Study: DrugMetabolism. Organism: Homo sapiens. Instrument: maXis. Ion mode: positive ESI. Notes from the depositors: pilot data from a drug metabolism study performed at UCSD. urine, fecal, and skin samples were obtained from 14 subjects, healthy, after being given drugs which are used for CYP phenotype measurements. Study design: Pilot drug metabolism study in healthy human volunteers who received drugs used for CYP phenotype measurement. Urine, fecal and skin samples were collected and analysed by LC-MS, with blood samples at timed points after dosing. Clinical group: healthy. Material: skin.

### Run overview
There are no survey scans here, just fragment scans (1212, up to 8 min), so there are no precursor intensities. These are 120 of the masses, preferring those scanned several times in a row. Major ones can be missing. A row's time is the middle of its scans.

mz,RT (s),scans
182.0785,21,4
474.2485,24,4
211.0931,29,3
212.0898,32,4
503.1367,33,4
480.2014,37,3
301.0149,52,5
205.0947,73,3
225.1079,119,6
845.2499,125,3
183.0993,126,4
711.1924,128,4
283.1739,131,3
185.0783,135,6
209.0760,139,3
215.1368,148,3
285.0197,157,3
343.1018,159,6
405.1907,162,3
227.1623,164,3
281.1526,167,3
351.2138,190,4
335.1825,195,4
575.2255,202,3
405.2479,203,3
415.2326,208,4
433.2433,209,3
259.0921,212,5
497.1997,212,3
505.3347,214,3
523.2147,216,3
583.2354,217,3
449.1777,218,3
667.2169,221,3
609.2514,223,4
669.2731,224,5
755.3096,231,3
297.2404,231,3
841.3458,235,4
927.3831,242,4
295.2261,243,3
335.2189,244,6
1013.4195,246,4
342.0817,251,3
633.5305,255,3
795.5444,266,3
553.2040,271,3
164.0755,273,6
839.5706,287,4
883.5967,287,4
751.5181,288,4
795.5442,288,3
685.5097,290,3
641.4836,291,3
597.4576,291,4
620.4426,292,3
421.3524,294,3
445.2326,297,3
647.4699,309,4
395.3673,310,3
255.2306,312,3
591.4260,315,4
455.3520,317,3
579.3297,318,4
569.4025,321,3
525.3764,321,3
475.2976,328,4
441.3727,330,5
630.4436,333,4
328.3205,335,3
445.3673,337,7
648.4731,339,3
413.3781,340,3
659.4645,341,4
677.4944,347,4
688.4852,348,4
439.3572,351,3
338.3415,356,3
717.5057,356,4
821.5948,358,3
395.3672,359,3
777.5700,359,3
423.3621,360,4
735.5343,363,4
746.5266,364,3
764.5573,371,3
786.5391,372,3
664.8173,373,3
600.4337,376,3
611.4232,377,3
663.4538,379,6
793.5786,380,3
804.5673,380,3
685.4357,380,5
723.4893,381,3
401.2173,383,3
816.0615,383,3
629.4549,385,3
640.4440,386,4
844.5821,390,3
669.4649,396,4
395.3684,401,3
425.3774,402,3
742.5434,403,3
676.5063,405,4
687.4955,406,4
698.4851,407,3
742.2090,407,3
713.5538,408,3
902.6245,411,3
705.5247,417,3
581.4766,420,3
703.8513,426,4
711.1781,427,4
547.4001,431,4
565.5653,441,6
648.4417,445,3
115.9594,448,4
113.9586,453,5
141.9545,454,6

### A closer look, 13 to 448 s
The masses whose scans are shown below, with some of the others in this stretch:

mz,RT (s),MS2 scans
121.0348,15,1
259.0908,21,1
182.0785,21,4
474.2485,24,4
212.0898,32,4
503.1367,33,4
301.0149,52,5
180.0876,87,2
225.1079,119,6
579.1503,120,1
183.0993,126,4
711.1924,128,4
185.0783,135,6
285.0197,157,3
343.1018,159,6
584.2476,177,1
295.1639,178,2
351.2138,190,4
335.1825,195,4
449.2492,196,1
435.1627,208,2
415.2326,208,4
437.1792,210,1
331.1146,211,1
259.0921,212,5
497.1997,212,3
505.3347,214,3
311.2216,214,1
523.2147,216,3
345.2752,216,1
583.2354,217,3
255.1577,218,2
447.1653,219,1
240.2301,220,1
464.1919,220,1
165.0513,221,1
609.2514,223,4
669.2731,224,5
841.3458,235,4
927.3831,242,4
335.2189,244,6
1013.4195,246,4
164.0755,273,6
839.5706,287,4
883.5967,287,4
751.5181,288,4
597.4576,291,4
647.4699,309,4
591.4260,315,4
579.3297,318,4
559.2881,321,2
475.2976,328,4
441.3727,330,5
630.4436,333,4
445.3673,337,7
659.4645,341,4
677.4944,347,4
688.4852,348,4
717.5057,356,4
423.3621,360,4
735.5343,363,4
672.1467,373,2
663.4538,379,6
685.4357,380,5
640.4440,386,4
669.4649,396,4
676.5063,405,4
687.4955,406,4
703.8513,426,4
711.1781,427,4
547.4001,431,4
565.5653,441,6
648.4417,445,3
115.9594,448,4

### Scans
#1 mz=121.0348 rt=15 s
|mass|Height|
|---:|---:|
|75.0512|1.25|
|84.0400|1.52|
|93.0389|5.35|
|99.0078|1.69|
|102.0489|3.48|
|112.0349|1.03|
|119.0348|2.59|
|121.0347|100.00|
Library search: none. Formula: undetermined. Losses from the precursor: CO to 93.0389.

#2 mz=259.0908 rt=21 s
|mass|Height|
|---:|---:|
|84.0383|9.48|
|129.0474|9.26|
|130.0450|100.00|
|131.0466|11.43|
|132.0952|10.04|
Ion formula C10H15N2O6+; adduct and structure open. Some main peaks are unassigned, so the spectrum may be mixed.

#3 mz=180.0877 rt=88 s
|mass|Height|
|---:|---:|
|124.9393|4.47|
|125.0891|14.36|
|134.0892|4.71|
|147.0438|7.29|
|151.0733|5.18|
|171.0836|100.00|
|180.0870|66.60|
Tentative composition C6H14NO5+. Possibly formed in the source. Some main peaks are unassigned, so the spectrum may be mixed.

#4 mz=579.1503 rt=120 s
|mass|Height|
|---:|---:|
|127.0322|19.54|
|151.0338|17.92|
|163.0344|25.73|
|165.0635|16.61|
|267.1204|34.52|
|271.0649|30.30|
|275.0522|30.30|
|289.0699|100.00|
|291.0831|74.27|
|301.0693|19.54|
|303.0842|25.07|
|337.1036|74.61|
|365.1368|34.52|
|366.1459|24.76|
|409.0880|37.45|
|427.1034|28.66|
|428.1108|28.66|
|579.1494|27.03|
Tentative composition C30H27O12+. Estimated probability 0.67.
Peaks: m/z 267.1204 C14H19O5+; m/z 271.0649 C8H15O10+; m/z 275.0522 C14H11O6+; m/z 289.0699 C15H13O6+; m/z 291.0831 C15H15O6+; m/z 301.0693 C16H13O6+; m/z 303.0842 C16H15O6+; m/z 337.1036 C20H17O5+; m/z 365.1368 C22H21O5+; m/z 409.0880 C22H17O8+; m/z 427.1034 C22H19O9+; m/z 579.1494 precursor

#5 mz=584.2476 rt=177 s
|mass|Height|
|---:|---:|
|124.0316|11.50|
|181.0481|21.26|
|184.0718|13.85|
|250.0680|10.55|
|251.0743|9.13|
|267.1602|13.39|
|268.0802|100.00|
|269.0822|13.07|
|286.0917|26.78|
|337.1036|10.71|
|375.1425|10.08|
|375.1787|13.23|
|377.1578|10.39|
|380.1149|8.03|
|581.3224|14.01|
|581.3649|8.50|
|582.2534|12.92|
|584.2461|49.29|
Likely formula C31H37NO10 ([M+H]+, ion C31H38NO10+). This scan alone may not settle the call. Estimated probability 0.87.
Structure candidates for C31H37NO10 [M+H]+, most likely first: O=C(OCC1OC(OC(CCc2ccc(O)cc2)CC(O)CCc2ccc(O)cc2)C(O)C(O)C1O)c1cccnc1 (in silico) 0.16; not listed 0.84
Peaks: m/z 181.0481 C9H9O4+; m/z 250.0680 C12H12NO5+; m/z 251.0743 C9H15O8+; m/z 268.0802 C12H14NO6+; m/z 286.0917 C12H16NO7+; m/z 337.1036 C20H17O5+; m/z 375.1425 C20H23O7+; m/z 375.1787 C21H27O6+; m/z 377.1578 C20H25O7+; m/z 380.1149 C21H18NO6+; m/z 584.2461 precursor

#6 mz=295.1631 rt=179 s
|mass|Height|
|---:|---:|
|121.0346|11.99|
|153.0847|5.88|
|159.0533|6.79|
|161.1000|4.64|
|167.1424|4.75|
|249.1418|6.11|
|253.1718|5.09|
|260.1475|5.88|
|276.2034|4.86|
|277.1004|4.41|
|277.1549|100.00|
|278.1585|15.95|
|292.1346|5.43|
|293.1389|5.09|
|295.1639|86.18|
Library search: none. Tentative formulas, best first: C15H23N2O4+ 0.57. The first would be C15H22N2O4 as [M+H]+. If C15H23N2O4+: fragment formulas: 277.1549 C15H21N2O3+, 167.1424 C11H19O+, 159.0533 C9H7N2O+, 153.0847 C4H13N2O4+.

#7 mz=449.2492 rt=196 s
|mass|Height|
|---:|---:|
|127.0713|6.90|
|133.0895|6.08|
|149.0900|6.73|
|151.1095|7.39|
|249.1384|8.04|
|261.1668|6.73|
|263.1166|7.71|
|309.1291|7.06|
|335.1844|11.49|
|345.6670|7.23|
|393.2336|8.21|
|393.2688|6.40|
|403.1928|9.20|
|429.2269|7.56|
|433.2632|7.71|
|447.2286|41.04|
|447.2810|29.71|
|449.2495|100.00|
Tentative composition C25H37O7+. This scan alone may not settle the call.

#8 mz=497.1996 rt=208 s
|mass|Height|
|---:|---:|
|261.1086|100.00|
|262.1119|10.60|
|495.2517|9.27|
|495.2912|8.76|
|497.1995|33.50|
Tentative composition C22H34NaO11+. This scan alone may not settle the call. Estimated probability 0.73.

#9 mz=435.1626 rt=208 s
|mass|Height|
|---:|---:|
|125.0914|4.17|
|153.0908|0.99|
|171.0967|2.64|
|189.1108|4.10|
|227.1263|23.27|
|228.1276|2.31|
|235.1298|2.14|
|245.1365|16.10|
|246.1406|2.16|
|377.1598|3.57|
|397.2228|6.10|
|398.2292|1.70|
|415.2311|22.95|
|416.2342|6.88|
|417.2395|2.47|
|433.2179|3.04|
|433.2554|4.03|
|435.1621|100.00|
Tentative composition C20H28NaO9+. This scan alone may not settle the call. Estimated probability 0.75.
Peaks: m/z 125.0914 C6H14NaO+; m/z 153.0908 C9H13O2+; m/z 171.0967 C7H16NaO3+; m/z 189.1108 C9H17O4+; m/z 377.1598 C20H25O7+; m/z 435.1621 precursor

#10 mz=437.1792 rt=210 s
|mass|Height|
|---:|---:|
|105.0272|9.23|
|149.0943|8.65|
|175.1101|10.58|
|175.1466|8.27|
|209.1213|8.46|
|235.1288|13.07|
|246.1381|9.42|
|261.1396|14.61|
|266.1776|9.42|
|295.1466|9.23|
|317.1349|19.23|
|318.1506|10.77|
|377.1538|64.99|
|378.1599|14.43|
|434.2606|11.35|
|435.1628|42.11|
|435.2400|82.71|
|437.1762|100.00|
Tentative composition C20H30NaO9+. This scan alone may not settle the call.

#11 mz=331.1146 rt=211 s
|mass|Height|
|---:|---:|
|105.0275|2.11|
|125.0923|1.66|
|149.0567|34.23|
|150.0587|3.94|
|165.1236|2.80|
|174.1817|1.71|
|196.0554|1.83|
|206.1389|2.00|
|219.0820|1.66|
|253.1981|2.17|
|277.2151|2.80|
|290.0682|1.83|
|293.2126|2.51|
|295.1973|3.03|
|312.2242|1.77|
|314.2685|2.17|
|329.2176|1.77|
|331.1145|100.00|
Tentative composition C16H20NaO6+. Estimated probability 0.54.
Peaks: m/z 125.0923 C6H14NaO+; m/z 149.0567 C7H10NaO2+; m/z 331.1145 precursor

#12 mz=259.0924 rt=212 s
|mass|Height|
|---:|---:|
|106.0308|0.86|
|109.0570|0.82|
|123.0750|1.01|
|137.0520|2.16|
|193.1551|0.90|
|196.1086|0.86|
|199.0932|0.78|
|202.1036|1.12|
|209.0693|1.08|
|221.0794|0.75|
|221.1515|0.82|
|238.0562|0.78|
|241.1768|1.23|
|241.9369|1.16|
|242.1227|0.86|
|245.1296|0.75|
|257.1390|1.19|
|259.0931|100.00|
Tentative composition C13H16NaO4+. This scan alone may not settle the call.

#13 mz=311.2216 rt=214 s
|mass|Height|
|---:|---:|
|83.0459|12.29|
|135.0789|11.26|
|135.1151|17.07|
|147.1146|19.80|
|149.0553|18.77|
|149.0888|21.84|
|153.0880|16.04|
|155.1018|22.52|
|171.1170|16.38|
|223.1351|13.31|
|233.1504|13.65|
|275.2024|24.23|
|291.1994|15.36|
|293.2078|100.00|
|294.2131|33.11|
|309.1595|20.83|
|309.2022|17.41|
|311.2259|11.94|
Tentative composition C18H31O4+.

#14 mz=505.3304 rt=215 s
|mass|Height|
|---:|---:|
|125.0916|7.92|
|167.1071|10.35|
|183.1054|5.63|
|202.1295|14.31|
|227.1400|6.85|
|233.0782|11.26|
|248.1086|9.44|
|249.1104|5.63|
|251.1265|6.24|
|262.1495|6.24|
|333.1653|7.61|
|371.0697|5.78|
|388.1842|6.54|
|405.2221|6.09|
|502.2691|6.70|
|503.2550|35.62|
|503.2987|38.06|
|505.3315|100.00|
Tentative composition C24H50NaO9+. Another ion of the same compound would help confirm this.

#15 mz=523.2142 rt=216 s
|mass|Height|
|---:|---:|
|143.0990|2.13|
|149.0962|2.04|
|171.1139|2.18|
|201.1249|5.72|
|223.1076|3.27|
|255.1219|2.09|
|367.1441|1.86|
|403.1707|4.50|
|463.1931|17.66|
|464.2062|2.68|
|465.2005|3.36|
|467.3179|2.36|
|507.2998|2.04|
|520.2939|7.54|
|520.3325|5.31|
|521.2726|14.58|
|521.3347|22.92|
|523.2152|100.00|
Tentative composition C24H36NaO11+. This scan alone may not settle the call.

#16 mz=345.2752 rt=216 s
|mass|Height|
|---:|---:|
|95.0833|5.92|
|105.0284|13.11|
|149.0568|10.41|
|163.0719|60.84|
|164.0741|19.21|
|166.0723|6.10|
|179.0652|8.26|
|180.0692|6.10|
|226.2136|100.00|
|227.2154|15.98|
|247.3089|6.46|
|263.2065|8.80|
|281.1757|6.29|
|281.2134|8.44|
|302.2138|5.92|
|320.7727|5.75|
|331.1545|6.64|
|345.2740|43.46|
[M+H]+ of C18H36N2O4; probably CCCCCCCCCCCC(=O)NCCN(CCO)CC(=O)O or a near isomer. Estimated probability 0.71.
Peaks: m/z 105.0284 C2H5N2O3+; m/z 163.0719 C5H11N2O4+; m/z 226.2136 C14H28NO+; m/z 345.2740 precursor

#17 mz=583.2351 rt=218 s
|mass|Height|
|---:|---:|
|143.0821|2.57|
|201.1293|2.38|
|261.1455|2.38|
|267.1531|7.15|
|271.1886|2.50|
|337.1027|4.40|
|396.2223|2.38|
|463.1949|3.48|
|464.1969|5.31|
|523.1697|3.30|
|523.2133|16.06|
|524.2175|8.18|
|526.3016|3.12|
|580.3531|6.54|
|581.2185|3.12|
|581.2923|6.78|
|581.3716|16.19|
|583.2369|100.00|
Tentative composition C26H40NaO13+. This scan alone may not settle the call.

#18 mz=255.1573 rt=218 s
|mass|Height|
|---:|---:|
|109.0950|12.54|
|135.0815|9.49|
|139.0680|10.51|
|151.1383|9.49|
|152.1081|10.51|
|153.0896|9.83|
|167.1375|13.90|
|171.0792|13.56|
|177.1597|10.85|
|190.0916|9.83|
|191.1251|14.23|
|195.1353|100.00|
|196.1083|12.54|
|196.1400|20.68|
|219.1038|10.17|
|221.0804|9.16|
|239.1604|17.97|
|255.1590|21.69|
Ion formula C12H24NaO4+; adduct and structure open. This scan alone may not settle the call. Estimated probability 0.91.
Peaks: m/z 135.0815 C9H11O+; m/z 191.1251 C9H19O4+ loss of C3H5Na; m/z 195.1353 C10H20NaO2+ loss of C2H4O2

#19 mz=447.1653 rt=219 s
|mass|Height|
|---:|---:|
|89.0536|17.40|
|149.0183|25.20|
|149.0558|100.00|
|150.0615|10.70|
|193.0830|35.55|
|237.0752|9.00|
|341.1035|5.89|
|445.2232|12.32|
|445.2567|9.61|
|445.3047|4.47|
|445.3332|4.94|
Tentative composition C23H27O9+. This scan alone may not settle the call. Some main peaks are unassigned, so the spectrum may be mixed.

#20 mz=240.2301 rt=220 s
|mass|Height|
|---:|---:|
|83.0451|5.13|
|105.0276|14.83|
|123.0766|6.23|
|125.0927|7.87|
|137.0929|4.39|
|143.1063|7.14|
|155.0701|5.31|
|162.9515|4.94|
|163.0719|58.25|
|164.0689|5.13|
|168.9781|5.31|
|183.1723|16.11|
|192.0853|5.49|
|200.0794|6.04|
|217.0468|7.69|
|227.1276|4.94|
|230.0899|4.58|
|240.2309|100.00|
Tentative composition C15H30NO+. Possibly formed in the source.

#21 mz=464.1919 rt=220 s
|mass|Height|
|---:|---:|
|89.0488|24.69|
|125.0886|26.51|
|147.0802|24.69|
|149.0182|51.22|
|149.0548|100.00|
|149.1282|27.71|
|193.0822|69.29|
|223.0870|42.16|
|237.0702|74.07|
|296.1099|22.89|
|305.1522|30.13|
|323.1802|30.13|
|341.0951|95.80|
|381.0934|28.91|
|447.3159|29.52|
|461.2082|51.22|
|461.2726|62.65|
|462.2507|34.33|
Ion formula C23H30NO9+; adduct and structure open. This scan alone may not settle the call. Some main peaks are unassigned, so the spectrum may be mixed.

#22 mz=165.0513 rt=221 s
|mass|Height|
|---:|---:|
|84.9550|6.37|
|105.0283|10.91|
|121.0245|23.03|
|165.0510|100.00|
Likely formula C7H10O3 ([M+Na]+, ion C7H10NaO3+). This scan alone may not settle the call. Estimated probability 0.71.
Peaks: m/z 121.0245 C5H6NaO2+ loss of C2H4O; m/z 165.0510 precursor

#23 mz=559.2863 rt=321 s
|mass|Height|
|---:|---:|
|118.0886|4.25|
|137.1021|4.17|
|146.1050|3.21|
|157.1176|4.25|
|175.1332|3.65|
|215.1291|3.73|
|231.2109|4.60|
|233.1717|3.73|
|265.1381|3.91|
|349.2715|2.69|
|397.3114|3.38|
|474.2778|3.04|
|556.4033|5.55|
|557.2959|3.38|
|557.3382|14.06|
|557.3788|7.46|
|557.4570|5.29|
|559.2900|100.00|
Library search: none. Formula: undetermined.

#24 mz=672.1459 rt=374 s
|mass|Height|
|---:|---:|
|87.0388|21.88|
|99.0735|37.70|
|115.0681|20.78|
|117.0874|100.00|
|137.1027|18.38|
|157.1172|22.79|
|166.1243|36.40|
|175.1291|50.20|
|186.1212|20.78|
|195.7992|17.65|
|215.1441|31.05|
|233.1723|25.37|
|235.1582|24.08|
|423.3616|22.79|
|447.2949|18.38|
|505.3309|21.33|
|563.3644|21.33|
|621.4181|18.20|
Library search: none. Formula: undetermined.

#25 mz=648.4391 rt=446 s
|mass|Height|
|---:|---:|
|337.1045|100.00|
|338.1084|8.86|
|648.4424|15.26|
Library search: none. Tentative formulas, best first: C37H63NO6P+ 0.12.

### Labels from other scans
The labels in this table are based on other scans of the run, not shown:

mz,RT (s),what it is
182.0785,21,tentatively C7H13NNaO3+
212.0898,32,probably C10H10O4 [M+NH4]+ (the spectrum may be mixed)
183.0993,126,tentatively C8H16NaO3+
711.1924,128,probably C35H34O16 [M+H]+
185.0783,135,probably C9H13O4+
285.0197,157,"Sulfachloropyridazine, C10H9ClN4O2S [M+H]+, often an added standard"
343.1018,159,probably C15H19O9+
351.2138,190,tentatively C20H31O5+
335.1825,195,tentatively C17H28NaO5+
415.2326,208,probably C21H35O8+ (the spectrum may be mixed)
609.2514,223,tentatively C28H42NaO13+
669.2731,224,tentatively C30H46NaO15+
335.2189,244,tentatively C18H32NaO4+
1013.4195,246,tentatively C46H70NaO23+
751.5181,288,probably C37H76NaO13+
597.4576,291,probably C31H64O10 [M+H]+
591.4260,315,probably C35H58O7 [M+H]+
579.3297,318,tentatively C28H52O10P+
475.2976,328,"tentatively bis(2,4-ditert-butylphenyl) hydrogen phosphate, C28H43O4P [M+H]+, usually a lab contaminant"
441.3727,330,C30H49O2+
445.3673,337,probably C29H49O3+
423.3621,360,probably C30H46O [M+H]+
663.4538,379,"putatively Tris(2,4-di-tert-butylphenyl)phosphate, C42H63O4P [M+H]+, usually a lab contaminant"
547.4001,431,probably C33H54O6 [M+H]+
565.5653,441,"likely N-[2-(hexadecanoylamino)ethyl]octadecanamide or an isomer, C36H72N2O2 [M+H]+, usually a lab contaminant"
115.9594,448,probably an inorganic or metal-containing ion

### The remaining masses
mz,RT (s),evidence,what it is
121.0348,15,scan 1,unlabelled
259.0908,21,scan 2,probably C10H15N2O6+ (the spectrum may be mixed)
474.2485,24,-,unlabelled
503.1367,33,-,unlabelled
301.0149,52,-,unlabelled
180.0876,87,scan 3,tentatively C6H14NO5+ (the spectrum may be mixed)
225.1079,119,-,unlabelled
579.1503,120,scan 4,tentatively C30H27O12+
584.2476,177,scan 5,probably C31H37NO10 [M+H]+
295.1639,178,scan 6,unlabelled
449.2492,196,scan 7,tentatively C25H37O7+
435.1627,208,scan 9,tentatively C20H28NaO9+
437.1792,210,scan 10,tentatively C20H30NaO9+
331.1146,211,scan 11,tentatively C16H20NaO6+
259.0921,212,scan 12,tentatively C13H16NaO4+
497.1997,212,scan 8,tentatively C22H34NaO11+
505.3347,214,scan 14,tentatively C24H50NaO9+
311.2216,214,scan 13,tentatively C18H31O4+
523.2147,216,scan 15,tentatively C24H36NaO11+
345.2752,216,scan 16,"likely CCCCCCCCCCCC(=O)NCCN(CCO)CC(=O)O or an isomer, C18H36N2O4 [M+H]+, usually a lab contaminant"
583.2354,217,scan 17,tentatively C26H40NaO13+
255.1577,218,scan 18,probably C12H24NaO4+
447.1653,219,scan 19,tentatively C23H27O9+ (the spectrum may be mixed)
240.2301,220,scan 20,tentatively C15H30NO+
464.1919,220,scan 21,probably C23H30NO9+ (the spectrum may be mixed)
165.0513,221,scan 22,probably C7H10O3 [M+Na]+
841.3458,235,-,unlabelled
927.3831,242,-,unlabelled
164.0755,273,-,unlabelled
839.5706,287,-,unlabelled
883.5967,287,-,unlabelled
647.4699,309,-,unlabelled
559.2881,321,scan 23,unlabelled
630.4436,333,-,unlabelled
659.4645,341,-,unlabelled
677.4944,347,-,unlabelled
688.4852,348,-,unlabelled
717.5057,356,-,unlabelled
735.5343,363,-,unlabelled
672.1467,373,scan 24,unlabelled
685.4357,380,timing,"probably [M+Na]+ of the molecule that gives 663.4538 (putatively Tris(2,4-di-tert-butylphenyl)phosphate), usually a lab contaminant"
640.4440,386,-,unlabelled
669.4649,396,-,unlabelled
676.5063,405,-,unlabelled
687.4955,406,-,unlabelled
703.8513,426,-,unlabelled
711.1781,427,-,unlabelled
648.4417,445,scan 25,unlabelled

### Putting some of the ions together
- At 379 s, 2 masses probably come from one molecule, putatively Tris(2,4-di-tert-butylphenyl)phosphate (C42H63O4P), usually a lab contaminant: 663.4538 [M+H]+ and 685.4357 [M+Na]+.